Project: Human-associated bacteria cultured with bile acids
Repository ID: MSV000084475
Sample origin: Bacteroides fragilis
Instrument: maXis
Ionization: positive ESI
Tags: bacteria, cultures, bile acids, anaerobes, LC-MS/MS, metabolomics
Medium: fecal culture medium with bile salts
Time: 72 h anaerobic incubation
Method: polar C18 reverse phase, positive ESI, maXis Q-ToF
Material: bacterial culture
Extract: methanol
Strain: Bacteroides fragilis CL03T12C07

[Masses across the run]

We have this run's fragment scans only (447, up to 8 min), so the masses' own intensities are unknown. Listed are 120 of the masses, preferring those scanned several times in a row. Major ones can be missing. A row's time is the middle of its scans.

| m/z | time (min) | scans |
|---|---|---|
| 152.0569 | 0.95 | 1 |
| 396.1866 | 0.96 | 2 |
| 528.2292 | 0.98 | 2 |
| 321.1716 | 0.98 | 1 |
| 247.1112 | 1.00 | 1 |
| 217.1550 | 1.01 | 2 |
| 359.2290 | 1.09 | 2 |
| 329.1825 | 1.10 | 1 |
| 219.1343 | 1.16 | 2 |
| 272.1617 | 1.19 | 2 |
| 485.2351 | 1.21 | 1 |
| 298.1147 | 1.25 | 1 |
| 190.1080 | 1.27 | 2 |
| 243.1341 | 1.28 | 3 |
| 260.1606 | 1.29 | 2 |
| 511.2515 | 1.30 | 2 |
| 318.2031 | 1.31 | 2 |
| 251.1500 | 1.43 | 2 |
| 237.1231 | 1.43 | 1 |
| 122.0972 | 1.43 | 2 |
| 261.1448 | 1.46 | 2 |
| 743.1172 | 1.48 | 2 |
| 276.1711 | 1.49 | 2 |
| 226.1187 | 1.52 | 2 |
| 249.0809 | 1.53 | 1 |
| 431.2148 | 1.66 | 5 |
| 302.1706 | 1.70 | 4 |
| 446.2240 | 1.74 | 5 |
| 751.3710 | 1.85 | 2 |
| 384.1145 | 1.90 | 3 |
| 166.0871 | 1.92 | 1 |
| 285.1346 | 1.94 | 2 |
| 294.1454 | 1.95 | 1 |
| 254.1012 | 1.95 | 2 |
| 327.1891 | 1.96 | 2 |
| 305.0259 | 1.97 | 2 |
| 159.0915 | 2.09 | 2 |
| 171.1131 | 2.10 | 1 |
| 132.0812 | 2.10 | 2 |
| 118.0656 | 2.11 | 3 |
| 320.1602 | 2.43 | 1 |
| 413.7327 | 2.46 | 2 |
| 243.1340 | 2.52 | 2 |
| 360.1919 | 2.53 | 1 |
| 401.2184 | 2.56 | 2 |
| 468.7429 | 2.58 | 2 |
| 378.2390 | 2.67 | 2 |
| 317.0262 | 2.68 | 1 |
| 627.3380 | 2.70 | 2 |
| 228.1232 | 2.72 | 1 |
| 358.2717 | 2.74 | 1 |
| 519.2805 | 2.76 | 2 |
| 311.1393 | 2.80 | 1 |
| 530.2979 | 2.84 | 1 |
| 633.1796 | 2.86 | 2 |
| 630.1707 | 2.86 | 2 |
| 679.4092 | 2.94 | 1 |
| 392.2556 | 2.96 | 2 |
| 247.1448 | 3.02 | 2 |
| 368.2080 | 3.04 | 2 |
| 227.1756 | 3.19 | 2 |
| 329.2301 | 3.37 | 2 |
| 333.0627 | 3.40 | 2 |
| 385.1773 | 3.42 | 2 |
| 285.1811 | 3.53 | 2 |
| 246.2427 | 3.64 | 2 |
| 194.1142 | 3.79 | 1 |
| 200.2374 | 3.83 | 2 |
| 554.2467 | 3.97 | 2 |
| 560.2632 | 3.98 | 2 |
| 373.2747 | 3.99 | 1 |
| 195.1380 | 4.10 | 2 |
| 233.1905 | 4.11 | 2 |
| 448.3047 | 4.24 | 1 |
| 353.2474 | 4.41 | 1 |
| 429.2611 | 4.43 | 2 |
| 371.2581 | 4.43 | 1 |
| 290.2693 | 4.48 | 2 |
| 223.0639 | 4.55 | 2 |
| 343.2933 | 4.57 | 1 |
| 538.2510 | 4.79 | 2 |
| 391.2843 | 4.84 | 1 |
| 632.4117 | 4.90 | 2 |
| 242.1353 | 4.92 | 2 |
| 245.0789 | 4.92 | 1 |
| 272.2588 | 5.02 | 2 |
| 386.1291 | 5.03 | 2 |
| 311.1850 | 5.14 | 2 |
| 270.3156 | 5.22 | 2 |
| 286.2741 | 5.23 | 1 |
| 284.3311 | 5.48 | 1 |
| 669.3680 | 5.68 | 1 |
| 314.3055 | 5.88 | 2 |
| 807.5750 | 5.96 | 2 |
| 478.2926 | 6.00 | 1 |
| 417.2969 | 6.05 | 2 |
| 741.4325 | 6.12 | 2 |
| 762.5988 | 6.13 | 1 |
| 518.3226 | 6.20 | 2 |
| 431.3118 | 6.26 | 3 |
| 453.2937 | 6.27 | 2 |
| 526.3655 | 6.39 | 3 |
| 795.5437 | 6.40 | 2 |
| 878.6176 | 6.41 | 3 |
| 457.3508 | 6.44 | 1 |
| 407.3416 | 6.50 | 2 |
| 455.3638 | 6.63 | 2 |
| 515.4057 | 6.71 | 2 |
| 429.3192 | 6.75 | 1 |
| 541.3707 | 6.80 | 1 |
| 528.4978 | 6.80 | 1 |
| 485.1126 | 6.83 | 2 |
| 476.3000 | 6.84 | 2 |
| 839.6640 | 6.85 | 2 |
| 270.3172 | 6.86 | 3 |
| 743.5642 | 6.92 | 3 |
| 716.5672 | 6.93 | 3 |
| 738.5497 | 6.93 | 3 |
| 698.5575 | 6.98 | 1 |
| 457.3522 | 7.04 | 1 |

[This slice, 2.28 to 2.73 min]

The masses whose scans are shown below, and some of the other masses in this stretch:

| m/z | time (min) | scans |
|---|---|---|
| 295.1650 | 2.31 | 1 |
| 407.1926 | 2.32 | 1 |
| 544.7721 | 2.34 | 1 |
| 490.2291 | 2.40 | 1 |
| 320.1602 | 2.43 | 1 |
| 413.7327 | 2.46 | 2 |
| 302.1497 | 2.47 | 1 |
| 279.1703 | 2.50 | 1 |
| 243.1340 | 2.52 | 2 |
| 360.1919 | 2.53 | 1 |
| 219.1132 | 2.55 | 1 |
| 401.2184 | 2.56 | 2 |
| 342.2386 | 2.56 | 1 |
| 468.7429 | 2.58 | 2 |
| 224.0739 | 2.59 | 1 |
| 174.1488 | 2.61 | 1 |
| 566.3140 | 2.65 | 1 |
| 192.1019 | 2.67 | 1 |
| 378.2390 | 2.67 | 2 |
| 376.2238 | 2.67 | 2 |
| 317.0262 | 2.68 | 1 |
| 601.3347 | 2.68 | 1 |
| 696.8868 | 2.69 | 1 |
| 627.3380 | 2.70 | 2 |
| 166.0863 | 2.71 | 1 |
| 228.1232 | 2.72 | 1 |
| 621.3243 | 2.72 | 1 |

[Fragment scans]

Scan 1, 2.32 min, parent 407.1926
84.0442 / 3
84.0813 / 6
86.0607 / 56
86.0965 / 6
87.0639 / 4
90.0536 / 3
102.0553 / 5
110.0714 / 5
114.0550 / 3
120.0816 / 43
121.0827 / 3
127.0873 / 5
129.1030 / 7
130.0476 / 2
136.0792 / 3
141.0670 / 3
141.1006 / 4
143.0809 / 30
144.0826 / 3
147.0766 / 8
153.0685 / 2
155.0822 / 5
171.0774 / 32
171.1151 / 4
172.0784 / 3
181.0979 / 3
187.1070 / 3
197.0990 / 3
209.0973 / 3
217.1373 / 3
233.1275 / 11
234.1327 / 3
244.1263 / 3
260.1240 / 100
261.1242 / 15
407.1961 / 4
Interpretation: Ion C19H27N4O6+, likely [M+H]+ of C19H26N4O6; structure open. Class: Carboxylic acids and derivatives.
Structure candidates for C19H26N4O6 [M+H]+, most likely first:
  CC(NC(=O)CNC(=O)C1CC(O)CN1C(=O)C(N)Cc1ccccc1)C(=O)O (in silico) (20%)
  none of these (80%)
Fragment ions:
  84.0813 C5H10N+
  86.0607 C4H8NO+
  86.0965 C5H12N+
  102.0553 C4H8NO2+
  110.0714 C5H8N3+
  120.0816 C8H10N+
  127.0873 C6H11N2O+
  129.1030 C6H13N2O+
  143.0809 C6H11N2O2+
  147.0766 C5H11N2O3+
  155.0822 C7H11N2O2+
  171.0774 C7H11N2O3+
  233.1275 C13H17N2O2+ loss of C6H10N2O4
  260.1240 C10H18N3O5+ loss of C9H9NO
  261.1242 C14H17N2O3+ loss of C5H10N2O3
  407.1961 precursor

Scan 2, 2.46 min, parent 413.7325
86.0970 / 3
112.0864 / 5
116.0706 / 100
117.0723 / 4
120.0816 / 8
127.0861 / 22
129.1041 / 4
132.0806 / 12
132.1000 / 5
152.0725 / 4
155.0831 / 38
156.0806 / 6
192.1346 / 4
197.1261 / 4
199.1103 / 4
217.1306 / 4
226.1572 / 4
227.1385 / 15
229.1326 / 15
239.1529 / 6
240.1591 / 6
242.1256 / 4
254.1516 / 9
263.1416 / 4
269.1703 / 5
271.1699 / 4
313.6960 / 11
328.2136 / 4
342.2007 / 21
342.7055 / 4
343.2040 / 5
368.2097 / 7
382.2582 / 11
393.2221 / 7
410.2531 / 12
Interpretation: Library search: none. Formula: undetermined. Low-mass fragments fit 156.0806 C11H10N+, 132.0806 C9H10N+, 120.0816 C8H10N+, 116.0706 C5H10NO2+.

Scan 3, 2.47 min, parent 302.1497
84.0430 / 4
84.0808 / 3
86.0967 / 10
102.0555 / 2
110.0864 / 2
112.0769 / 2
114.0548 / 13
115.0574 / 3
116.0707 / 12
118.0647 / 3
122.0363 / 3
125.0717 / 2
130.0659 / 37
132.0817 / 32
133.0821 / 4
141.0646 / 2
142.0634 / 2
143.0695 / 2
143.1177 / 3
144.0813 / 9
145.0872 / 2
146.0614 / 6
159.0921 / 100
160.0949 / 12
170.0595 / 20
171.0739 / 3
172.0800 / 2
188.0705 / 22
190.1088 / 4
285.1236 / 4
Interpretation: Likely trp-pro, NC(Cc1c[nH]c2ccccc12)C(=O)N1CCCC1C(=O)O or a close isomer (C16H19N3O3, [M+H]+). Class: Carboxylic acids and derivatives.
Fragment ions:
  86.0967 C5H12N+
  114.0548 C5H8NO2+ loss of C11H12N2O
  116.0707 C5H10NO2+ loss of C11H10N2O
  130.0659 C9H8N+ loss of C7H12N2O3
  132.0817 C9H10N+ loss of C7H10N2O3
  144.0813 C10H10N+ loss of C6H10N2O3
  159.0921 C10H11N2+ loss of C6H9NO3
  170.0595 C11H8NO+ loss of C5H12N2O2
  188.0705 C11H10NO2+ loss of C5H10N2O
  285.1236 C16H17N2O3+ loss of NH3

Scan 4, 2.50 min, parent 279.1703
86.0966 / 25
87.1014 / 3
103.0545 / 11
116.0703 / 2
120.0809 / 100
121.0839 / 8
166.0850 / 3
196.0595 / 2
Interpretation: [M+H]+ of C15H22N2O3; a weak lead is H-Phe-Leu-OH, CC(C)CC(NC(=O)C(N)Cc1ccccc1)C(=O)O or something close to it. Class: Carboxylic acids and derivatives.
Fragment ions:
  86.0966 C5H12N+ loss of C10H11NO3
  103.0545 C8H7+ loss of C7H16N2O3
  120.0809 C8H10N+ loss of C7H13NO3

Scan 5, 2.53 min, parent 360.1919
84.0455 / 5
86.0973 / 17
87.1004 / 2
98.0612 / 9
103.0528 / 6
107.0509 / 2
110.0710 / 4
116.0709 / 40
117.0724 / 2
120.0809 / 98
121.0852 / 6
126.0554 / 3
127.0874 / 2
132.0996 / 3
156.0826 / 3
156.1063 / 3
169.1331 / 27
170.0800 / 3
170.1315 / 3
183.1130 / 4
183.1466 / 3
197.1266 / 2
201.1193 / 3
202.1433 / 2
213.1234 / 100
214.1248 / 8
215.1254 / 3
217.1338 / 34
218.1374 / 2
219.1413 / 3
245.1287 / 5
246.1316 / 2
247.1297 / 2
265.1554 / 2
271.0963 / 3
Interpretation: Likely Phe-Pro-Pro, NC(Cc1ccccc1)C(=O)N1CCCC1C(=O)N1CCCC1C(=O)O or a close isomer (C19H25N3O4, [M+H]+). Class: Polypeptides.
Fragment ions:
  84.0455 C4H6NO+
  86.0973 C5H12N+
  98.0612 C5H8NO+
  116.0709 C5H10NO2+
  120.0809 C8H10N+
  169.1331 C9H17N2O+ loss of C10H9NO3
  183.1130 C9H15N2O2+ loss of C10H11NO2
  213.1234 C10H17N2O3+ loss of C9H9NO
  217.1338 C13H17N2O+ loss of C6H9NO3
  245.1287 C14H17N2O2+ loss of C5H9NO2

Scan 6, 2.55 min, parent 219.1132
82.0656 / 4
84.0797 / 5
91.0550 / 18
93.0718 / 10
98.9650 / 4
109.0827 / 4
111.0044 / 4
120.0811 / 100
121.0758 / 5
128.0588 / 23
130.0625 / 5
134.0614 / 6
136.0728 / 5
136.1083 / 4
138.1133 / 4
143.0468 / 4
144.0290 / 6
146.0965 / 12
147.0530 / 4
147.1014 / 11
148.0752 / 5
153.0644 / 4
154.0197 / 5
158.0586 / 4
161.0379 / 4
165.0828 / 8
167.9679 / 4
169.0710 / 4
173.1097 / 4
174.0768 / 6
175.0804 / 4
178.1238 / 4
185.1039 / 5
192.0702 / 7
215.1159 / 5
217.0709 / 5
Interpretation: Ion C12H15N2O2+, likely [M+H]+ of C12H14N2O2; structure open.
Fragment ions:
  91.0550 C7H7+ loss of C5H8N2O2
  120.0811 C8H10N+ loss of C4H5NO2
  121.0758 C7H9N2+ loss of C5H6O2
  146.0965 C10H12N+ loss of C2H3NO2
  148.0752 C9H10NO+ loss of C3H5NO

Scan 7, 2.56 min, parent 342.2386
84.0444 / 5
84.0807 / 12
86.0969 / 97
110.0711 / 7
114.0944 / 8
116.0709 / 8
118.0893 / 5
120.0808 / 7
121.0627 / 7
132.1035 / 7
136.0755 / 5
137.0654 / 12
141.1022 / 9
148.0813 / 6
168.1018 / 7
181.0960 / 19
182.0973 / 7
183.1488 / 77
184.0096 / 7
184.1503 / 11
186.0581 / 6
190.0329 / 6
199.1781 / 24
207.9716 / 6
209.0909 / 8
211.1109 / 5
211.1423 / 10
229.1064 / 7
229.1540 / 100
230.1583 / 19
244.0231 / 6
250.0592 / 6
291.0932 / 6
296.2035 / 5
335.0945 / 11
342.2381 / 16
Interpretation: Ion C17H32N3O4+, likely [M+H]+ of C17H31N3O4; structure open. Class: Carboxylic acids and derivatives.
Structure candidates for C17H31N3O4 [M+H]+, most likely first:
  Ile-Ile-Pro, CCC(C)C(N)C(=O)NC(C(=O)N1CCCC1C(=O)O)C(C)CC (22%)
  diprotin A, CCC(C)C(N)C(=O)N1CCCC1C(=O)NC(C(=O)O)C(C)CC (13%)
  Ile-Leu-Pro, CCC(C)C(N)C(=O)NC(CC(C)C)C(=O)N1CCCC1C(=O)O (7%)
  Leu-Pro-Ile, CCC(C)C(NC(=O)C1CCCN1C(=O)C(N)CC(C)C)C(=O)O (6%)
  none of these (52%)
Fragment ions:
  84.0444 C4H6NO+
  84.0807 C5H10N+
  86.0969 C5H12N+
  110.0711 C5H8N3+
  116.0709 C5H10NO2+
  120.0808 C8H10N+
  136.0755 C8H10NO+
  141.1022 C7H13N2O+
  168.1018 C9H14NO2+ loss of C8H18N2O2
  183.1488 C10H19N2O+ loss of C7H13NO3
  229.1540 C11H21N2O3+ loss of C6H11NO
  342.2381 precursor

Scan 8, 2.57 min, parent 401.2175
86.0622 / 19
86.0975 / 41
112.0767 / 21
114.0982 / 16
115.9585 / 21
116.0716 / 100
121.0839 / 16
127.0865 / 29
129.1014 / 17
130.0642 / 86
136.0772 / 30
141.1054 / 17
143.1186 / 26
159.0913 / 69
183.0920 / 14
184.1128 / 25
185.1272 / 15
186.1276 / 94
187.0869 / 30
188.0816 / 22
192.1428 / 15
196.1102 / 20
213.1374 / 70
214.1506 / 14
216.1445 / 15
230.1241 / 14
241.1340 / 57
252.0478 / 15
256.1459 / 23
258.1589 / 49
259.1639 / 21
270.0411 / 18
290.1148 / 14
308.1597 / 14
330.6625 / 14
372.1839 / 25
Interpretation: [M+H]+ of C21H28N4O4; a weak lead is CC(C)C(NC(=O)C(N)Cc1c[nH]c2ccccc12)C(=O)N1CCCC1C(=O)O or something close to it. Class: Carboxylic acids and derivatives. A better scan would help confirm this.
Structure candidates for C21H28N4O4 [M+H]+, most likely first:
  CC(C)C(NC(=O)C(N)Cc1c[nH]c2ccccc12)C(=O)N1CCCC1C(=O)O (35%)
  none of these (65%)
Fragment ions:
  86.0975 C5H12N+
  112.0767 C6H10NO+
  116.0716 C5H10NO2+
  127.0865 C6H11N2O+
  143.1186 C7H15N2O+
  159.0913 C10H11N2+
  183.0920 C12H11N2+
  184.1128 C13H14N+
  186.1276 C13H16N+
  187.0869 C11H11N2O+
  188.0816 C10H10N3O+
  196.1102 C11H16O3+•
  241.1340 C15H17N2O+ loss of C6H12N2O3
  256.1459 C15H18N3O+ loss of C6H11NO3
  290.1148 C14H16N3O4+ loss of C7H13N
  308.1597 C15H22N3O4+ loss of C6H7N

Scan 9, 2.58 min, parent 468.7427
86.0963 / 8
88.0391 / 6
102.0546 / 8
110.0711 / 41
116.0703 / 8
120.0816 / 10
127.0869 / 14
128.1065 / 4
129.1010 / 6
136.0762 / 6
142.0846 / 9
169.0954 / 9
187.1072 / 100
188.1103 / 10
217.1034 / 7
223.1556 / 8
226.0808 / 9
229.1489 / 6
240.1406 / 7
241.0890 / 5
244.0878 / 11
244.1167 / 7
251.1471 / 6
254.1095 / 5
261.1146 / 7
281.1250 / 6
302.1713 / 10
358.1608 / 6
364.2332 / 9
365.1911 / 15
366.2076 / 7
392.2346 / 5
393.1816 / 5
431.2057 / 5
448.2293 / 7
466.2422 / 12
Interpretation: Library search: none. Formula: undetermined. Low-mass fragments fit 136.0762 C8H10NO+, 120.0816 C8H10N+, 116.0703 C5H10NO2+, 110.0711 C5H8N3+, 102.0546 C4H8NO2+, 88.0391 C3H6NO2+, 86.0963 C5H12N+. Often a marker: 110.0711 (histidine immonium); isomers are possible.

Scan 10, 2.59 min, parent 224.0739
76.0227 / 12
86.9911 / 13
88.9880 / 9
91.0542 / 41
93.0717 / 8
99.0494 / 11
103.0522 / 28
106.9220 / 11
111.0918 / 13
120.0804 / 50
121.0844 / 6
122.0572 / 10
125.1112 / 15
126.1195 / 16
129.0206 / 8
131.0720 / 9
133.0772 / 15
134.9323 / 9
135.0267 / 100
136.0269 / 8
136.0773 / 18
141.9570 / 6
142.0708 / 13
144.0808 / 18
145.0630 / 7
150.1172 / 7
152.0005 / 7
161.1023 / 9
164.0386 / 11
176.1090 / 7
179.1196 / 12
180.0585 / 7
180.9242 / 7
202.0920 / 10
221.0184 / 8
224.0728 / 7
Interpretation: Ion formula probably C11H14NO2S+.
Structure candidates for C11H13NO2S [M+H]+, most likely first:
  2-(4-methylphenyl)-1,3-thiazolidine-4-carboxylic acid, Cc1ccc(C2NC(C(=O)O)CS2)cc1 (32%)
  2-benzyl-1,3-thiazolidine-4-carboxylic acid, O=C(O)C1CSC(Cc2ccccc2)N1 (19%)
  2-methyl-2-phenyl-1,3-thiazolidine-4-carboxylic acid, CC1(c2ccccc2)NC(C(=O)O)CS1 (11%)
  2-(2-methylphenyl)-1,3-thiazolidine-4-carboxylic acid, Cc1ccccc1C1NC(C(=O)O)CS1 (4%)
  none of these (34%)
Fragment ions:
  76.0227 C2H6NS+ loss of C9H8O2
  91.0542 C7H7+ loss of C4H7NO2S
  120.0804 C8H10N+ loss of C3H4O2S
  135.0267 C8H7S+ loss of C3H7NO2
  144.0808 C10H10N+ loss of CH4O2S
  224.0728 precursor

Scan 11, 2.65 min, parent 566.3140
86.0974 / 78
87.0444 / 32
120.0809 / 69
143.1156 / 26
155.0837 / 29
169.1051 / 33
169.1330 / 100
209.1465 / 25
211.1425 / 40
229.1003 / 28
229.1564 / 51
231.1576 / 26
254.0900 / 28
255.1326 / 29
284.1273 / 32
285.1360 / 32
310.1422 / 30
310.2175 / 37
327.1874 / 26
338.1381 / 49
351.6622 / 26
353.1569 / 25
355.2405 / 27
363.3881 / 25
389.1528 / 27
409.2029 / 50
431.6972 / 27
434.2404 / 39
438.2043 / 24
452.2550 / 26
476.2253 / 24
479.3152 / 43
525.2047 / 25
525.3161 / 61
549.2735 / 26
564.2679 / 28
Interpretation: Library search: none. Formula: undetermined. Low-mass fragments fit 120.0809 C8H10N+, 87.0444 C4H7O2+, 86.0974 C5H12N+. Often a marker: 120.0809 (phenylalanine immonium), 86.0974 (leucine or isoleucine immonium); isomers are possible.

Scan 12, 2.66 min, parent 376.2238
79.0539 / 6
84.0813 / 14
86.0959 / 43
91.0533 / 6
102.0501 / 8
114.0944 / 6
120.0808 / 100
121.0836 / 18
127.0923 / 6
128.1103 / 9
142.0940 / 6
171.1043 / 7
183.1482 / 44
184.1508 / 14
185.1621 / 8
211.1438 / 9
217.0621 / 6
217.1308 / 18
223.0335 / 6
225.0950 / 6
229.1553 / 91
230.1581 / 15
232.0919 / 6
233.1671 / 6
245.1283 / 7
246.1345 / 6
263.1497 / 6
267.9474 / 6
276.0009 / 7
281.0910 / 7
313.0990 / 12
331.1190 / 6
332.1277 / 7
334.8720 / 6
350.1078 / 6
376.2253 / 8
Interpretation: Ion C20H30N3O4+, likely [M+H]+ of C20H29N3O4; structure open.
Structure candidates for C20H29N3O4 [M+H]+, most likely first:
  Phe-Pro-Ile, CCC(C)C(NC(=O)C1CCCN1C(=O)C(N)Cc1ccccc1)C(=O)O (22%)
  CC(C)C(NC(=O)C1CCN(C(=O)C(N)Cc2ccccc2)CC1)C(=O)O (19%)
  none of these (59%)
Fragment ions:
  79.0539 C6H7+
  84.0813 C5H10N+
  86.0959 C5H12N+
  120.0808 C8H10N+
  211.1438 C11H19N2O2+ loss of C9H11NO2
  217.0621 C11H9N2O3+ loss of C9H21NO
  229.1553 C11H21N2O3+ loss of C9H9NO
  245.1283 C14H17N2O2+ loss of C6H13NO2
  376.2253 precursor

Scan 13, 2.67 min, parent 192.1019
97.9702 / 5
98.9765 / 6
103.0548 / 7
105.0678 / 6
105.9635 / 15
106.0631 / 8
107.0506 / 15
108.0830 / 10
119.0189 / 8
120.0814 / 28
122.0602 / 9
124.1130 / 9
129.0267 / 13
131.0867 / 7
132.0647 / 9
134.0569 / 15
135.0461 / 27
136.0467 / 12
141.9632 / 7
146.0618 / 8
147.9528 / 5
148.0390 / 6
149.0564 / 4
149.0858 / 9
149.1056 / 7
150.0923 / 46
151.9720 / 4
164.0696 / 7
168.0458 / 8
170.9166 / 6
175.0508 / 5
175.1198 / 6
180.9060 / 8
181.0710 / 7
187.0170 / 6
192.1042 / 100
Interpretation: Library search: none. Formula: undetermined. Precursor loses C2H2O to 150.0923. Low-mass fragments fit 150.0923 C9H12NO+, 131.0867 C10H11+, 124.1130 C8H14N+, 120.0814 C8H10N+, 103.0548 C8H7+. Often a marker: 120.0814 (phenylalanine immonium); isomers are possible.

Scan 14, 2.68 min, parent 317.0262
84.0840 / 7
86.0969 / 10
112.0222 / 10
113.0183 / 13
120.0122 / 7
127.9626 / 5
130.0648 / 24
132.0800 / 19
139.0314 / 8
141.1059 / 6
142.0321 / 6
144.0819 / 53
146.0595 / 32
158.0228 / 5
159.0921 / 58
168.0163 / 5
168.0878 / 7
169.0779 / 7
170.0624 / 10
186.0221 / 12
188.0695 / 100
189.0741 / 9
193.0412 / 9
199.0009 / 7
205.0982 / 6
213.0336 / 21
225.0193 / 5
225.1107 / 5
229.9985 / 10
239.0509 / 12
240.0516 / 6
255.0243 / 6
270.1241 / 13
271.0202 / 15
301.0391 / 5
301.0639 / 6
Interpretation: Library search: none. Formula: undetermined. Precursor loses CH2O2 to 271.0202. Low-mass fragments fit 86.0969 C5H12N+.

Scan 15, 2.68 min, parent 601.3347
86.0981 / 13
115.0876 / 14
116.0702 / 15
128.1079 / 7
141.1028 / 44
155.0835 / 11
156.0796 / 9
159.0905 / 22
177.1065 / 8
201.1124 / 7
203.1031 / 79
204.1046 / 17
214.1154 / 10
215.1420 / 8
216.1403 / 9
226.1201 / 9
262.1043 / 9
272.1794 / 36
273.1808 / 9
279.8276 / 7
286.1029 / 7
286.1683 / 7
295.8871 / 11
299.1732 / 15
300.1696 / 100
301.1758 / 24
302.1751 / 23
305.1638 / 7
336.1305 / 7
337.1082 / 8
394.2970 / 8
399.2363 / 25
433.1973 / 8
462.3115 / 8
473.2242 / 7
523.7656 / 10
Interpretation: Ion formula probably C30H45N6O7+.
Structure candidates for C30H44N6O7 [M+H]+, most likely first:
  CC(C)CC(NC(=O)C(N)Cc1c[nH]c2ccccc12)C(=O)NC(CO)C(=O)NC(C(=O)N1CCCC1C(=O)O)C(C)C (in silico) (9%)
  CCC(C)C(NC(C)=O)C(=O)NC(C(=O)NC(Cc1c[nH]c2ccccc12)C(=O)NC(CCC(N)=O)C(=O)O)C(C)CC (4%)
  none of these (87%)
Fragment ions:
  115.0876 C5H11N2O+
  116.0702 C5H10NO2+
  128.1079 C7H14NO+
  141.1028 C7H13N2O+
  201.1124 C10H17O4+
  262.1043 C9H16N3O6+
  286.1029 C11H16N3O6+
  336.1305 C14H18N5O5+
  337.1082 C20H17O5+
  433.1973 C22H29N2O7+ loss of C8H16N4
  462.3115 C29H40N3O2+ loss of CH5N3O5

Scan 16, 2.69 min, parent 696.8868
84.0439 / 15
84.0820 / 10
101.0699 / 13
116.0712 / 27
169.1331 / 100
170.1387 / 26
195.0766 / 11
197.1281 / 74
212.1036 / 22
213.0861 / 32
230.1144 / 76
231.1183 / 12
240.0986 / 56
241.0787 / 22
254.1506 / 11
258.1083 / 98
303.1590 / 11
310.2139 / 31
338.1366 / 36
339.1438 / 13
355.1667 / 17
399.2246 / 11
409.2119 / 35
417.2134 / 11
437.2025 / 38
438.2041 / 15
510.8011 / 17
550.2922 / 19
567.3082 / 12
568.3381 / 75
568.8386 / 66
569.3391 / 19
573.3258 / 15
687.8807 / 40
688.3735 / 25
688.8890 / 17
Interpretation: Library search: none. Formula: undetermined. Low-mass fragments fit 116.0712 C5H10NO2+, 84.0439 C4H6NO+. Often a marker: 84.0439 (glutamate or glutamine fragment); isomers are possible.

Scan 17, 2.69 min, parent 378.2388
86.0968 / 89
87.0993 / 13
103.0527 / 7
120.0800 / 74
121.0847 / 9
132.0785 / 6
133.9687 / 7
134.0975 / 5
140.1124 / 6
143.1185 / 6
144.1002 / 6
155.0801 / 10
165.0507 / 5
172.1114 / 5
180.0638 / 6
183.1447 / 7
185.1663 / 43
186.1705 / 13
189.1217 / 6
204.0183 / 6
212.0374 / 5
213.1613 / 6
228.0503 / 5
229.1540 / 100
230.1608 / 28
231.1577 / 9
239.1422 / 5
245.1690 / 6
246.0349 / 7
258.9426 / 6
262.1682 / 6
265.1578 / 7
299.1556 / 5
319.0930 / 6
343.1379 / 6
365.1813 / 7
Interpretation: Ion C20H32N3O4+, likely [M+H]+ of C20H31N3O4; structure open.
Structure candidates for C20H31N3O4 [M+H]+, most likely first:
  Leu-Val-Phe, CC(C)CC(N)C(=O)NC(C(=O)NC(Cc1ccccc1)C(=O)O)C(C)C (32%)
  Val-Ile-Phe, CCC(C)C(NC(=O)C(N)C(C)C)C(=O)NC(Cc1ccccc1)C(=O)O (5%)
  Ile-Val-Phe, CCC(C)C(N)C(=O)NC(C(=O)NC(Cc1ccccc1)C(=O)O)C(C)C (5%)
  Phe-Leu-Val, CC(C)CC(NC(=O)C(N)Cc1ccccc1)C(=O)NC(C(=O)O)C(C)C (4%)
  none of these (54%)
Fragment ions:
  86.0968 C5H12N+
  134.0975 C9H12N+
  143.1185 C7H15N2O+
  172.1114 C12H14N+
  213.1613 C11H21N2O2+ loss of C9H11NO2
  229.1540 C11H21N2O3+ loss of C9H11NO
  239.1422 C17H19O+

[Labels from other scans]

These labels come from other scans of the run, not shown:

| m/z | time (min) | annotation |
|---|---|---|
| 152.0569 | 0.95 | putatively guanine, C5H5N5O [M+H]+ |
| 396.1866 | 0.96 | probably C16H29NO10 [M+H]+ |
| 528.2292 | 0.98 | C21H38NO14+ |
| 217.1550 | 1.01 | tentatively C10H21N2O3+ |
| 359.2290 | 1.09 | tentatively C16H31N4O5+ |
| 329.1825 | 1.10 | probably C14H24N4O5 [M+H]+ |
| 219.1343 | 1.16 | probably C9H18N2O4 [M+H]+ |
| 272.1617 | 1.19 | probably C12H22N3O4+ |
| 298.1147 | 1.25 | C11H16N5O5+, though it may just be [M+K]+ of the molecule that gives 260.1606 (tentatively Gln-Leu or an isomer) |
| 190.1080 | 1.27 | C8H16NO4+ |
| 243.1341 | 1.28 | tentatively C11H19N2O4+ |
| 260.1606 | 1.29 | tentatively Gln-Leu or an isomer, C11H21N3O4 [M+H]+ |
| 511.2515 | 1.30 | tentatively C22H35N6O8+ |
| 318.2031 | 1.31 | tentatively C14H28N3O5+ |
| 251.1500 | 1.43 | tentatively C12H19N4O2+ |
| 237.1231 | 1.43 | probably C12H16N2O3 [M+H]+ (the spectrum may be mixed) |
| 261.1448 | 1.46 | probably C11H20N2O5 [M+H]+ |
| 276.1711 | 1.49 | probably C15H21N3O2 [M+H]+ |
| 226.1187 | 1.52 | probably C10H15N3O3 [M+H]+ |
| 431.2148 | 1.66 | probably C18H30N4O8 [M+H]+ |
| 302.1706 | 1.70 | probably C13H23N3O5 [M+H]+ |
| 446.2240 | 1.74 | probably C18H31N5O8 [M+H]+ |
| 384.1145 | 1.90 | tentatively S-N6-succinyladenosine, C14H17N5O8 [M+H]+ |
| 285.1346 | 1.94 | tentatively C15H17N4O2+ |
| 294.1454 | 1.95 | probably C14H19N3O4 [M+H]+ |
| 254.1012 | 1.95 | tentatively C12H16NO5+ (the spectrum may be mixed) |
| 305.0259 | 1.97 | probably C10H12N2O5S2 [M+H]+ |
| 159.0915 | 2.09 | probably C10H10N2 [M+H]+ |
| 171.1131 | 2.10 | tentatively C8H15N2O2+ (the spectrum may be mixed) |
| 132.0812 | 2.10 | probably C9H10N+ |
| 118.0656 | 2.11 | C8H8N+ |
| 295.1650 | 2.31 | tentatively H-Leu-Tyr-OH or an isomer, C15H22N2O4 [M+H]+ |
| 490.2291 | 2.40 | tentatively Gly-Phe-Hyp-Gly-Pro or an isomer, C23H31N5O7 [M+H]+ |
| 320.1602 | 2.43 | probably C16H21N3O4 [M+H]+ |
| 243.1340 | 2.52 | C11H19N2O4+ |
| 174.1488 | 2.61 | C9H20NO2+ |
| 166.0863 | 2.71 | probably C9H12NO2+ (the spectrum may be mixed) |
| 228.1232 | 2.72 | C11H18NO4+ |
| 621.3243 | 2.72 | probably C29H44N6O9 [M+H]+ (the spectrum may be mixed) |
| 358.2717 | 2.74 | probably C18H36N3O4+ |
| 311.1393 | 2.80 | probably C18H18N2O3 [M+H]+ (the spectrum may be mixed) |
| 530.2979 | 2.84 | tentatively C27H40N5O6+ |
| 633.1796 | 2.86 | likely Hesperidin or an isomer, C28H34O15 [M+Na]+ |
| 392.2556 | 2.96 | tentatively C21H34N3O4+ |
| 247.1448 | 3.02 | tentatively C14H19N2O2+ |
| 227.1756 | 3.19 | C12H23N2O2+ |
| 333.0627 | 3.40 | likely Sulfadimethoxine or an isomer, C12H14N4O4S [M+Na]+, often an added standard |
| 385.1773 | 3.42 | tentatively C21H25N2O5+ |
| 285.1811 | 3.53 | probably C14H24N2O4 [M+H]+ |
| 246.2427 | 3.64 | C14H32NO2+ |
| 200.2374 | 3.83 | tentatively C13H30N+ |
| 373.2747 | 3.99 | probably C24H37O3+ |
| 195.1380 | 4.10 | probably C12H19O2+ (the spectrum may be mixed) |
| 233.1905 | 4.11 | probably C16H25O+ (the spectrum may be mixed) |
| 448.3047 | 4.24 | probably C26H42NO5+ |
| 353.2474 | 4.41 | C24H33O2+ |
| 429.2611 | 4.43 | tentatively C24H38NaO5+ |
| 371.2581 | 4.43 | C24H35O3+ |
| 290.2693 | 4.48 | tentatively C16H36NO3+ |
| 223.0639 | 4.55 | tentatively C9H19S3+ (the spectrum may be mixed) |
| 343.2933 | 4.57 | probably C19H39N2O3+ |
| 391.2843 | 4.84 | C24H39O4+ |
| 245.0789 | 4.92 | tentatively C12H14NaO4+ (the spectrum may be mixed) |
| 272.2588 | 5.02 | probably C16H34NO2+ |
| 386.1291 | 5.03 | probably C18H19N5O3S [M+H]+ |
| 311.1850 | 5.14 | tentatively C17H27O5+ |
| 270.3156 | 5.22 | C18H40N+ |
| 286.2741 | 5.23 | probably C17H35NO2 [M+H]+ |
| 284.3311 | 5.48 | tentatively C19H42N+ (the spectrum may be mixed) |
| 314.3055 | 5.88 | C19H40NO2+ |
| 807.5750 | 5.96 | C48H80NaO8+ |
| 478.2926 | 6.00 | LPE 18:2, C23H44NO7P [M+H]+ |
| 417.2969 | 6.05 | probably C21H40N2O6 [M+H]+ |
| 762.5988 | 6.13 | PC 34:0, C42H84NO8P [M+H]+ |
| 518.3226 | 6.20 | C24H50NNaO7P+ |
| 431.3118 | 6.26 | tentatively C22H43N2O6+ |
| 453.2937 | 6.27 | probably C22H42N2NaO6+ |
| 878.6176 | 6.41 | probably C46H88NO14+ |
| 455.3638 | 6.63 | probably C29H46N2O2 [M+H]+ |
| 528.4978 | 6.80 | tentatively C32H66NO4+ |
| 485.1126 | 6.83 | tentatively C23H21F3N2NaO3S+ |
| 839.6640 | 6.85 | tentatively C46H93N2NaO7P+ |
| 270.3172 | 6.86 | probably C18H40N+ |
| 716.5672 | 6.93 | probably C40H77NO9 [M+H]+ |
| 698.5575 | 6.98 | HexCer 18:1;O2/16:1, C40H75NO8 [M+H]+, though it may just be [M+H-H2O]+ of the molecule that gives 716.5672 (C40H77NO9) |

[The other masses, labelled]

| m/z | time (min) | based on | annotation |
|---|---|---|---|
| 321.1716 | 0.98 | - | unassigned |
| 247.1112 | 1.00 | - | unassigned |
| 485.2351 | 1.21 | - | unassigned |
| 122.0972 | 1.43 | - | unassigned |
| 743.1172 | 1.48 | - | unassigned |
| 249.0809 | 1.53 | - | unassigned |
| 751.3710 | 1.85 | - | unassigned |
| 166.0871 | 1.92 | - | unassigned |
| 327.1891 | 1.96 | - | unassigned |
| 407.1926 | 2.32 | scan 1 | probably C19H26N4O6 [M+H]+ |
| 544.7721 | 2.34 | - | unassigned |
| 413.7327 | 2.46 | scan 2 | unassigned |
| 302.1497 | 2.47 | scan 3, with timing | likely trp-pro or an isomer, C16H19N3O3 [M+H]+, though it may just be [M+H-H2O]+ of the molecule that gives 320.1602 (C16H21N3O4) |
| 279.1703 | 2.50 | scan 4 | tentatively H-Phe-Leu-OH or an isomer, C15H22N2O3 [M+H]+ |
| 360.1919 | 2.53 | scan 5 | likely Phe-Pro-Pro or an isomer, C19H25N3O4 [M+H]+ |
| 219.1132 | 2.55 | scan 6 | probably C12H14N2O2 [M+H]+ |
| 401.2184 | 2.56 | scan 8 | tentatively CC(C)C(NC(=O)C(N)Cc1c[nH]c2ccccc12)C(=O)N1CCCC1C(=O)O or an isomer, C21H28N4O4 [M+H]+ |
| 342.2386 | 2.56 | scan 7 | probably C17H31N3O4 [M+H]+ |
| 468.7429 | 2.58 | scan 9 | unassigned |
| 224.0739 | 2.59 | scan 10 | tentatively C11H14NO2S+ |
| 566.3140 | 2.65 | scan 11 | unassigned |
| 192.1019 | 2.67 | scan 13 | unassigned |
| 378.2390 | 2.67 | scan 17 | probably C20H31N3O4 [M+H]+ |
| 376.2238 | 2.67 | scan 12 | probably C20H29N3O4 [M+H]+ |
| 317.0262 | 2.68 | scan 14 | unassigned |
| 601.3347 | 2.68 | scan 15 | tentatively C30H45N6O7+ |
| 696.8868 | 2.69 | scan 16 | unassigned |
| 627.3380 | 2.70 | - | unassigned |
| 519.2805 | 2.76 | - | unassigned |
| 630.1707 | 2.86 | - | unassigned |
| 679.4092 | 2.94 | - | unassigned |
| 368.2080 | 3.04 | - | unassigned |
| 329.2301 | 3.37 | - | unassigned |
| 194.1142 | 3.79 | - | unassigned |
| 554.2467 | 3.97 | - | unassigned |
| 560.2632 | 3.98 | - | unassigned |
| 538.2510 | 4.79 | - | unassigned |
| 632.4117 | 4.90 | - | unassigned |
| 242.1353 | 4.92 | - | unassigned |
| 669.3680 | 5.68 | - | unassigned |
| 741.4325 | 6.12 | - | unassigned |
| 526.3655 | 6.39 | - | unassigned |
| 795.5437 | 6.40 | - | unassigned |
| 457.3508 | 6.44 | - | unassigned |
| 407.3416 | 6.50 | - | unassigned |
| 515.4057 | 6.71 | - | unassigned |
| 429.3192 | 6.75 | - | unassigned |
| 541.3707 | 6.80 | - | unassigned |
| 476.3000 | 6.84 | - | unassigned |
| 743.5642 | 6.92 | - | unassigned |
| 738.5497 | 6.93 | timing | probably [M+Na]+ of the molecule that gives 716.5672 (C40H77NO9) |
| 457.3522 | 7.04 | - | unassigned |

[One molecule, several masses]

- At 6.93 min, 2 masses probably come from one molecule, C40H77NO9: 716.5672 [M+H]+ and 738.5497 [M+Na]+.